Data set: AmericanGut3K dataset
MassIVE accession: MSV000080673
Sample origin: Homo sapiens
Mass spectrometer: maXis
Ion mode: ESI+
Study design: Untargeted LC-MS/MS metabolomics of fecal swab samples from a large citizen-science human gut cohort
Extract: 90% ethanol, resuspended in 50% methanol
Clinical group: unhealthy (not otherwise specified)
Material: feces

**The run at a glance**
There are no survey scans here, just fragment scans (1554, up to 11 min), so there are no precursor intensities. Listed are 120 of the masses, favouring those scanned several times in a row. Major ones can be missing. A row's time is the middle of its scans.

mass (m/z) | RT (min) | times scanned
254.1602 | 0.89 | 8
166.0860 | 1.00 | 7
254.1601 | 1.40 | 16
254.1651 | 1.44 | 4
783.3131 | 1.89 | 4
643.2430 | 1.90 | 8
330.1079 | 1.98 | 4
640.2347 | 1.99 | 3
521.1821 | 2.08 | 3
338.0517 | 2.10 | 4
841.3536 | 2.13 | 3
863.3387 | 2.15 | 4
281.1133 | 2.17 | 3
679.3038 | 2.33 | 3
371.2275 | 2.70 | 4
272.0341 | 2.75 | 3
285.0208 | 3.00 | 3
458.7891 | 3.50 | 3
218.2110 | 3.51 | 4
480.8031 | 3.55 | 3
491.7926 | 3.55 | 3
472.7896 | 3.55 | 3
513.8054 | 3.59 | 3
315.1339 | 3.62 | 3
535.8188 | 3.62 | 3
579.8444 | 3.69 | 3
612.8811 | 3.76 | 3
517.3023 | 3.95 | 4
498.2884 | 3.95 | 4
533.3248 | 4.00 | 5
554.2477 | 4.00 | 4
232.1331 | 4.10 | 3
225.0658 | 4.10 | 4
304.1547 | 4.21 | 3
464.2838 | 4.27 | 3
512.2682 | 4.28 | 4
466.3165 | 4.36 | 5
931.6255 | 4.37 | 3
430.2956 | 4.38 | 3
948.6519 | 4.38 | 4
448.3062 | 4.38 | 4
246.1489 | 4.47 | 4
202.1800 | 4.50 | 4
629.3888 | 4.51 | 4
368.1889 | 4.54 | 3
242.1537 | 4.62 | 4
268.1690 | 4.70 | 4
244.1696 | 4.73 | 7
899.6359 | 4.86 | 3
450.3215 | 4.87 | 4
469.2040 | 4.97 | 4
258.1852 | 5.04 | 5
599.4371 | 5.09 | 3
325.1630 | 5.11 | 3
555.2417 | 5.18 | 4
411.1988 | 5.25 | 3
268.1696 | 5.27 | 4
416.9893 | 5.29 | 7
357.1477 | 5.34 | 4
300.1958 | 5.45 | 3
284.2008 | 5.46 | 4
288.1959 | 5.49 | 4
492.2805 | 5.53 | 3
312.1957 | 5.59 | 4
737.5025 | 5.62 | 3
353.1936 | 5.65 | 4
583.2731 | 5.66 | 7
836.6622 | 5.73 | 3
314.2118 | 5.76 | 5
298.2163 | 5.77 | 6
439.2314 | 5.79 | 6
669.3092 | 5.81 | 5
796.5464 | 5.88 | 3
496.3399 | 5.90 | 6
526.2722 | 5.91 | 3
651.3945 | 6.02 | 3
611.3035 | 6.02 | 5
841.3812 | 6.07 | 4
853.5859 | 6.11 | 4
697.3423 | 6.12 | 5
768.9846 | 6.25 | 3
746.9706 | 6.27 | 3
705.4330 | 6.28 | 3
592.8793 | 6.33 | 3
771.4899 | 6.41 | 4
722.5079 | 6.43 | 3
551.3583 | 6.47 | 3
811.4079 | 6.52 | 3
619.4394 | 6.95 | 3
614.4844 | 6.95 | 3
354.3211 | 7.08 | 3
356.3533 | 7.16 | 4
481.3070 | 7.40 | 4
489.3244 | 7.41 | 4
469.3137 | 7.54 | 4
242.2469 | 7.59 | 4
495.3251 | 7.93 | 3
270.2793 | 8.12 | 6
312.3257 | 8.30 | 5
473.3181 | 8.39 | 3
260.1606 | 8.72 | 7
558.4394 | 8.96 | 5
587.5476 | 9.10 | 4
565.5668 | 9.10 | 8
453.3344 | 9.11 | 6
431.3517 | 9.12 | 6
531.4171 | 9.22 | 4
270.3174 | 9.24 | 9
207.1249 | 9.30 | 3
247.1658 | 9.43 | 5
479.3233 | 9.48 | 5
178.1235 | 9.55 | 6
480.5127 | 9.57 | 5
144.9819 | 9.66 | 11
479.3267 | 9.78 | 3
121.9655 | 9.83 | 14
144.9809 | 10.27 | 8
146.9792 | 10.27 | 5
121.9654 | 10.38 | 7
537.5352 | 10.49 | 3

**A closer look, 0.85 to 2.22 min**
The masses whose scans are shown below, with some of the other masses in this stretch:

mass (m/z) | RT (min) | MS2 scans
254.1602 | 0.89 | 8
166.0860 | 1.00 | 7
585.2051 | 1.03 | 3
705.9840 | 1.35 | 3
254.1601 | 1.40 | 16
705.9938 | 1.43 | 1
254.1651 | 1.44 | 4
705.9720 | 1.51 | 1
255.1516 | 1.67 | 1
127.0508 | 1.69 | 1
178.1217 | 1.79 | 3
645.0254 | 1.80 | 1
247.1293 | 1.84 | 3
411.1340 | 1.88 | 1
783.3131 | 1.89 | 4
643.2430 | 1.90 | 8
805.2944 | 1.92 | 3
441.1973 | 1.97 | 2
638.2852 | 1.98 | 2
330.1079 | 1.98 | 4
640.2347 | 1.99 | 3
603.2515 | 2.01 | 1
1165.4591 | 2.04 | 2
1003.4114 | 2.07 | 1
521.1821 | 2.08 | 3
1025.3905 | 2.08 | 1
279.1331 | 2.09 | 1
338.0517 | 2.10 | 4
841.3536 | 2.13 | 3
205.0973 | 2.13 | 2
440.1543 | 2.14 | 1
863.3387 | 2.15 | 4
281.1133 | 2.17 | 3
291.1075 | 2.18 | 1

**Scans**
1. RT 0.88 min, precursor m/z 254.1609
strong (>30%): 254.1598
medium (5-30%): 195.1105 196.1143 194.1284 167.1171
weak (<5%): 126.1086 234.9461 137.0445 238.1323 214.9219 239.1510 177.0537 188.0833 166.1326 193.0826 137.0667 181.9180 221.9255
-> Ion C11H20N5O2+, likely [M+H]+ of C11H19N5O2; structure open. Class: Carboxylic acids and derivatives. This scan alone may not settle the call.
Chance of each structure for C11H19N5O2 [M+H]+: Verpacamide A, NC(N)=NCCCC1NC(=O)C2CCCN2C1=O 46%; something else 54%

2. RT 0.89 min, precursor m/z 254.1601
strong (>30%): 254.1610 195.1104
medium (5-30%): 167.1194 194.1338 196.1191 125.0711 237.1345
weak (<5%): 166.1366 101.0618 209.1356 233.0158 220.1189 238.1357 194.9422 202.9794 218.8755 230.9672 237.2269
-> Ion formula probably C11H20N5O2+. This scan alone may not settle the call.
Chance of each structure for C11H19N5O2 [M+H]+: Verpacamide A, NC(N)=NCCCC1NC(=O)C2CCCN2C1=O 35%; something else 65%

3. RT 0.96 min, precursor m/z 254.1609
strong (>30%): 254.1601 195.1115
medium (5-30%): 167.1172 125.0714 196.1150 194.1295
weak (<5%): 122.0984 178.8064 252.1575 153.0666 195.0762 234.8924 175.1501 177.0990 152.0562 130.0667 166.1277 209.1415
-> Ion C11H20N5O2+, likely [M+H]+ of C11H19N5O2; structure open. Class: Carboxylic acids and derivatives. This scan alone may not settle the call.
Chance of each structure for C11H19N5O2 [M+H]+: Verpacamide A, NC(N)=NCCCC1NC(=O)C2CCCN2C1=O 46%; something else 54%

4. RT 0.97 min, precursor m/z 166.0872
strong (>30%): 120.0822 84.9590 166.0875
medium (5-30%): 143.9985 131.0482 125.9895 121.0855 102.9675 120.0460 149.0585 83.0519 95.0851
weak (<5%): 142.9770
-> Mass differences fit CH2O2 to 120.0822. By mass alone: 95.0851 C7H11+.

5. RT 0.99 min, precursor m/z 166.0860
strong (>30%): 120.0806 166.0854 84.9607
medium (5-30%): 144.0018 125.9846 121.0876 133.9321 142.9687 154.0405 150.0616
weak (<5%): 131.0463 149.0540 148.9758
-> Mass differences fit CH2O2 to 120.0806. [M+H]+ of C9H11NO2: Phenylalanine, NC(Cc1ccccc1)C(=O)O. Class: Carboxylic acids and derivatives. This scan alone may not settle the call.
Chance of each structure for C9H11NO2 [M+H]+: Phenylalanine, NC(Cc1ccccc1)C(=O)O 92%; something else 8%

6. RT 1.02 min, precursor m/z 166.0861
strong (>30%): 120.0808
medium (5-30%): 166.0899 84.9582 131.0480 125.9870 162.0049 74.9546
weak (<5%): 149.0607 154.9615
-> Mass differences fit H2O + NH3 to 131.0480, CH2O2 to 120.0808. [M+H]+ of C9H11NO2: Phenylalanine, NC(Cc1ccccc1)C(=O)O. Class: Carboxylic acids and derivatives. This scan alone may not settle the call.
Chance of each structure for C9H11NO2 [M+H]+: Phenylalanine, NC(Cc1ccccc1)C(=O)O 92%; something else 8%

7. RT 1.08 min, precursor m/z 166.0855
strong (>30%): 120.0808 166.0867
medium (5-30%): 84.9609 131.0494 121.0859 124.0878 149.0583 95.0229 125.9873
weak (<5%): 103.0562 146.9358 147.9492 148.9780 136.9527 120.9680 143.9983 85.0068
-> Mass differences fit CH2O2 to 120.0808. By mass alone: 120.0808 C8H10N+. Often a marker: 120.0808 (phenylalanine immonium); isomers are possible.

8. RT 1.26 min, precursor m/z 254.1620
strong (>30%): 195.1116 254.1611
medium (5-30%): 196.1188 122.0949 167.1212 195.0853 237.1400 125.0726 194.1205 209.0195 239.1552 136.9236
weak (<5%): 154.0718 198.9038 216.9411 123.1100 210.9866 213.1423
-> Ion formula probably C11H20N5O2+. This scan alone may not settle the call.
Chance of each structure for C11H19N5O2 [M+H]+: Verpacamide A, NC(N)=NCCCC1NC(=O)C2CCCN2C1=O 37%; something else 63%

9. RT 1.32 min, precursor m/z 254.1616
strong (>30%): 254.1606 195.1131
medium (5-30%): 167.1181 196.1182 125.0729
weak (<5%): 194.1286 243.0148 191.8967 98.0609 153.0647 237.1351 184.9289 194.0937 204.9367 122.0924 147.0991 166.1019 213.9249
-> Peaks explained: 195.1131 C10H15N2O2+, 167.1181 C9H15N2O+. Tentatively Verpacamide A, NC(N)=NCCCC1NC(=O)C2CCCN2C1=O or a related isomer (C11H19N5O2, [M+H]+). Class: Carboxylic acids and derivatives.

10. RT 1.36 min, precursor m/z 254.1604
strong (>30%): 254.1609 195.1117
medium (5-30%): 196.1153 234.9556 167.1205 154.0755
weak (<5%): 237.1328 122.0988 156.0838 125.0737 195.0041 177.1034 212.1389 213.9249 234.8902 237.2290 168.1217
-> Tentatively Verpacamide A, NC(N)=NCCCC1NC(=O)C2CCCN2C1=O or a related isomer (C11H19N5O2, [M+H]+). Class: Carboxylic acids and derivatives. This scan alone may not settle the call.

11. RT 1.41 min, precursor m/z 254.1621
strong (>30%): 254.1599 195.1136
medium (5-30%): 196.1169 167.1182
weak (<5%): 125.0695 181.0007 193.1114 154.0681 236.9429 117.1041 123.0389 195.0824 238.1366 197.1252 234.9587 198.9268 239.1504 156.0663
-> Ion formula probably C11H20N5O2+. This scan alone may not settle the call.

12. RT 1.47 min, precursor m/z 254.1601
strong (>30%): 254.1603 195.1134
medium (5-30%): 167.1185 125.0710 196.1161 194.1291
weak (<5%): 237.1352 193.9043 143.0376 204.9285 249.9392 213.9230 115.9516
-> Ion formula probably C10H24NO6+. This spectrum alone may not be enough to confirm it. Much of the strong signal is not assigned to this ion.

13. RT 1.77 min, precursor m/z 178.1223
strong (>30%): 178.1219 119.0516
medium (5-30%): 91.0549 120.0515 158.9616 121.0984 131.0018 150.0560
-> Composition C11H16NO+; not identified further. This scan alone may not settle the call.

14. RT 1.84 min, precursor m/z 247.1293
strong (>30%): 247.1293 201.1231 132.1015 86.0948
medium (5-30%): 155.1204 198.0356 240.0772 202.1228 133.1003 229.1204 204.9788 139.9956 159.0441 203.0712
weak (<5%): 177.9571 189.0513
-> Mass differences fit CH2O2 to 201.1231. Ion C10H19N2O5+, likely [M+H]+ of C10H18N2O5; structure open. This scan alone may not settle the call.
Chance of each structure for C10H18N2O5 [M+H]+: Asp-Ile, CCC(C)C(NC(=O)C(N)CC(=O)O)C(=O)O 8%; Ile-Asp, CCC(C)C(N)C(=O)NC(CC(=O)O)C(=O)O 5%; Leu-Asp, CC(C)CC(N)C(=O)NC(CC(=O)O)C(=O)O 4%; something else 83%

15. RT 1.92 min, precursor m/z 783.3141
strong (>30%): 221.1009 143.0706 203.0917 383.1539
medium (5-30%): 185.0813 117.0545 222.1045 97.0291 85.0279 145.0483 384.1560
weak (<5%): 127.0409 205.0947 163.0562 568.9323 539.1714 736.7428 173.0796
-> By mass alone: 117.0545 C5H9O3+, 85.0279 C4H5O2+.

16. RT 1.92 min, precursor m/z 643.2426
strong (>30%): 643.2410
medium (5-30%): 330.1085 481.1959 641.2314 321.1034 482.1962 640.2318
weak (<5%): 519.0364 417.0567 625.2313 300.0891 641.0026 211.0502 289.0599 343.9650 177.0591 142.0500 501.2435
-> Mass differences fit H2O to 625.2313. By mass alone: 142.0500 C6H8NO3+.

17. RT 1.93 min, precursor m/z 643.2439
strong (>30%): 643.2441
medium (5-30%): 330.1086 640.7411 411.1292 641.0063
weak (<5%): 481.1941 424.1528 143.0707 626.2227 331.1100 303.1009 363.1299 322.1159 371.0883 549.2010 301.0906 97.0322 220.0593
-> No confident match or formula.

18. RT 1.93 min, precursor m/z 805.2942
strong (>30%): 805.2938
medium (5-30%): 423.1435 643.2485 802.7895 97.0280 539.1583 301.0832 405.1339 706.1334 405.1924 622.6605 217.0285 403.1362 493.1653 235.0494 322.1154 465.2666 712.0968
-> By mass alone: 97.0280 C5H5O2+.

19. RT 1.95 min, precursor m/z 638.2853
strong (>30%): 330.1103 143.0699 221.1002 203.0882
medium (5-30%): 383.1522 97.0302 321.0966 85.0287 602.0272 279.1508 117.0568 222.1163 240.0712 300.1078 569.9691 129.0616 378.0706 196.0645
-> By mass alone: 143.0699 C7H11O3+, 85.0287 C4H5O2+.

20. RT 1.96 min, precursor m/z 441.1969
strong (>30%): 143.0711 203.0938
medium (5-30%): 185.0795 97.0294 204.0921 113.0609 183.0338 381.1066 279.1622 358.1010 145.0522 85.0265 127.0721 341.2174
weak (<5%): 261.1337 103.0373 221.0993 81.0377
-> Ion formula probably C18H33O12+. This scan alone may not settle the call.

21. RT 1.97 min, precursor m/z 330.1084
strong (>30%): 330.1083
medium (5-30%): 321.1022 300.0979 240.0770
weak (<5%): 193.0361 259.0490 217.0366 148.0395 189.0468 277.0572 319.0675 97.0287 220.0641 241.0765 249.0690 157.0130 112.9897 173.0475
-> Mass differences fit CH2O to 300.0979. By mass alone: 157.0130 C6H5O5+, 97.0287 C5H5O2+.

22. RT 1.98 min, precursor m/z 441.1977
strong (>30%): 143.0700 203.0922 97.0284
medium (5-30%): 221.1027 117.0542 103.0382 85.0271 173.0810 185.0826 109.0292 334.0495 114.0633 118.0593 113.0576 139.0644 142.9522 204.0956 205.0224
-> Ion formula probably C18H33O12+. This scan alone may not settle the call.

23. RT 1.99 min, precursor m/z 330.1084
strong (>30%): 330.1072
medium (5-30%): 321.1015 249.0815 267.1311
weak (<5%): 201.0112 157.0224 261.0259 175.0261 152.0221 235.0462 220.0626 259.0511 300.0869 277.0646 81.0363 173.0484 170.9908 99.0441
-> By mass alone: 99.0441 C5H7O2+.

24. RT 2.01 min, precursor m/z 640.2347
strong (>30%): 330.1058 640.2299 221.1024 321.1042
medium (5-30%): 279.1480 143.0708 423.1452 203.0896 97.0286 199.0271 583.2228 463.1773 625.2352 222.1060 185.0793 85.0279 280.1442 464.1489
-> By mass alone: 97.0286 C5H5O2+, 85.0279 C4H5O2+.

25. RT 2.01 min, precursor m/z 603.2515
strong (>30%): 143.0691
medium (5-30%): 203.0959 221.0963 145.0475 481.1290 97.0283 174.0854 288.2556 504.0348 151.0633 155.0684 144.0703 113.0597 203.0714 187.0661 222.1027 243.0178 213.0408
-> By mass alone: 113.0597 C6H9O2+, 97.0283 C5H5O2+.

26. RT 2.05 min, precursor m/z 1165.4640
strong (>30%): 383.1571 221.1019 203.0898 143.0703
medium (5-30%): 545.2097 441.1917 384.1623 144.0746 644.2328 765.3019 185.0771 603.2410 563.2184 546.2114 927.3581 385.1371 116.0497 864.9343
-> By mass alone: 143.0703 C7H11O3+, 116.0497 C8H6N+.

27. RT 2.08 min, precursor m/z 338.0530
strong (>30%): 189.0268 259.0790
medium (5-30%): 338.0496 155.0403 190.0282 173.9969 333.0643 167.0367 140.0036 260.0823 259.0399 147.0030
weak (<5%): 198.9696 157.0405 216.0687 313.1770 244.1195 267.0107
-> Unassigned.

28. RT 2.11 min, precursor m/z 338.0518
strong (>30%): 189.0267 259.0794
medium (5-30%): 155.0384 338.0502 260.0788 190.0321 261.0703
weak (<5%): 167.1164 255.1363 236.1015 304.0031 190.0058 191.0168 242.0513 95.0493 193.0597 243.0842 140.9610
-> Fragments: 259.0794 C8H15N6S2+, 189.0267 C5H9N4S2+. [M+H]+ of C8H15N7O2S3: famotidine, NC(N)=Nc1nc(CSCCC(N)=NS(N)(=O)=O)cs1. Class: Azoles.
Chance of each structure for C8H15N7O2S3 [M+H]+: famotidine, NC(N)=Nc1nc(CSCCC(N)=NS(N)(=O)=O)cs1 91%; something else 9%

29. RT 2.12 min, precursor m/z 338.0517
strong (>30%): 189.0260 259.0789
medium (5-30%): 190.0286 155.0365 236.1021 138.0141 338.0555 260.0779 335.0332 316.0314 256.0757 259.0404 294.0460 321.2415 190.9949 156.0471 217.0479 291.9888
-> Tentatively famotidine, NC(N)=Nc1nc(CSCCC(N)=NS(N)(=O)=O)cs1 (C8H15N7O2S3, [M+H]+). Class: Azoles. This scan alone may not settle the call.
Chance of each structure for C8H15N7O2S3 [M+H]+: famotidine, NC(N)=Nc1nc(CSCCC(N)=NS(N)(=O)=O)cs1 52%; NOS(=O)N=C(N)CCSCc1csc(N=C(N)N)n1 6%; something else 42%

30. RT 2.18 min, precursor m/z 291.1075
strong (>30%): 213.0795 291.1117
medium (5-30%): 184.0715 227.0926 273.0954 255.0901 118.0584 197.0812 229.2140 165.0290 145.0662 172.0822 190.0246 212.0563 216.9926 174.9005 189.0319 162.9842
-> Mass differences fit H2O to 273.0954.

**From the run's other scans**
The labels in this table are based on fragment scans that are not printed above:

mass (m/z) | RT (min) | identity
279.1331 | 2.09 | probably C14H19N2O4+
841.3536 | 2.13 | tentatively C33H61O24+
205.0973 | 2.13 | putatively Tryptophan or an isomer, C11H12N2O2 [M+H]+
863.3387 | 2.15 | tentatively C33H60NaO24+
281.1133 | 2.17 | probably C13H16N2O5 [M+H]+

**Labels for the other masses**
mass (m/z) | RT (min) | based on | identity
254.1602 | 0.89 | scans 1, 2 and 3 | probably C11H19N5O2 [M+H]+
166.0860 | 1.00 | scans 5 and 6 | likely Phenylalanine, C9H11NO2 [M+H]+
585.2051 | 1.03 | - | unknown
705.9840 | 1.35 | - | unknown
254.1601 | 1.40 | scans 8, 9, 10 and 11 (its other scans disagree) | tentatively Verpacamide A or an isomer, C11H19N5O2 [M+H]+
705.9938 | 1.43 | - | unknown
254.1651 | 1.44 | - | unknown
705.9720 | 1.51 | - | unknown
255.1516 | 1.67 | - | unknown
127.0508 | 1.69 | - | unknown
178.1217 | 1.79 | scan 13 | probably C11H16NO+
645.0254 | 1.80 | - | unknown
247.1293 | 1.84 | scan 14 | probably C10H18N2O5 [M+H]+
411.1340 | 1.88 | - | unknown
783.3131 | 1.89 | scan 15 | unknown
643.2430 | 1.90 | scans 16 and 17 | unknown
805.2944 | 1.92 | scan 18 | unknown
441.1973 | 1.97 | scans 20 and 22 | tentatively C18H33O12+
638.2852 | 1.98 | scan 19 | unknown
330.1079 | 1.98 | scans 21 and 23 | unknown
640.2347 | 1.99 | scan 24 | unknown
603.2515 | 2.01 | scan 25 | unknown
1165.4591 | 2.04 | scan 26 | unknown
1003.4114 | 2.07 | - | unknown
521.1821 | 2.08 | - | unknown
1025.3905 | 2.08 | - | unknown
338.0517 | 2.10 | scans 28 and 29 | famotidine, C8H15N7O2S3 [M+H]+
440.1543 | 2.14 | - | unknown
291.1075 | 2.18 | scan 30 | unknown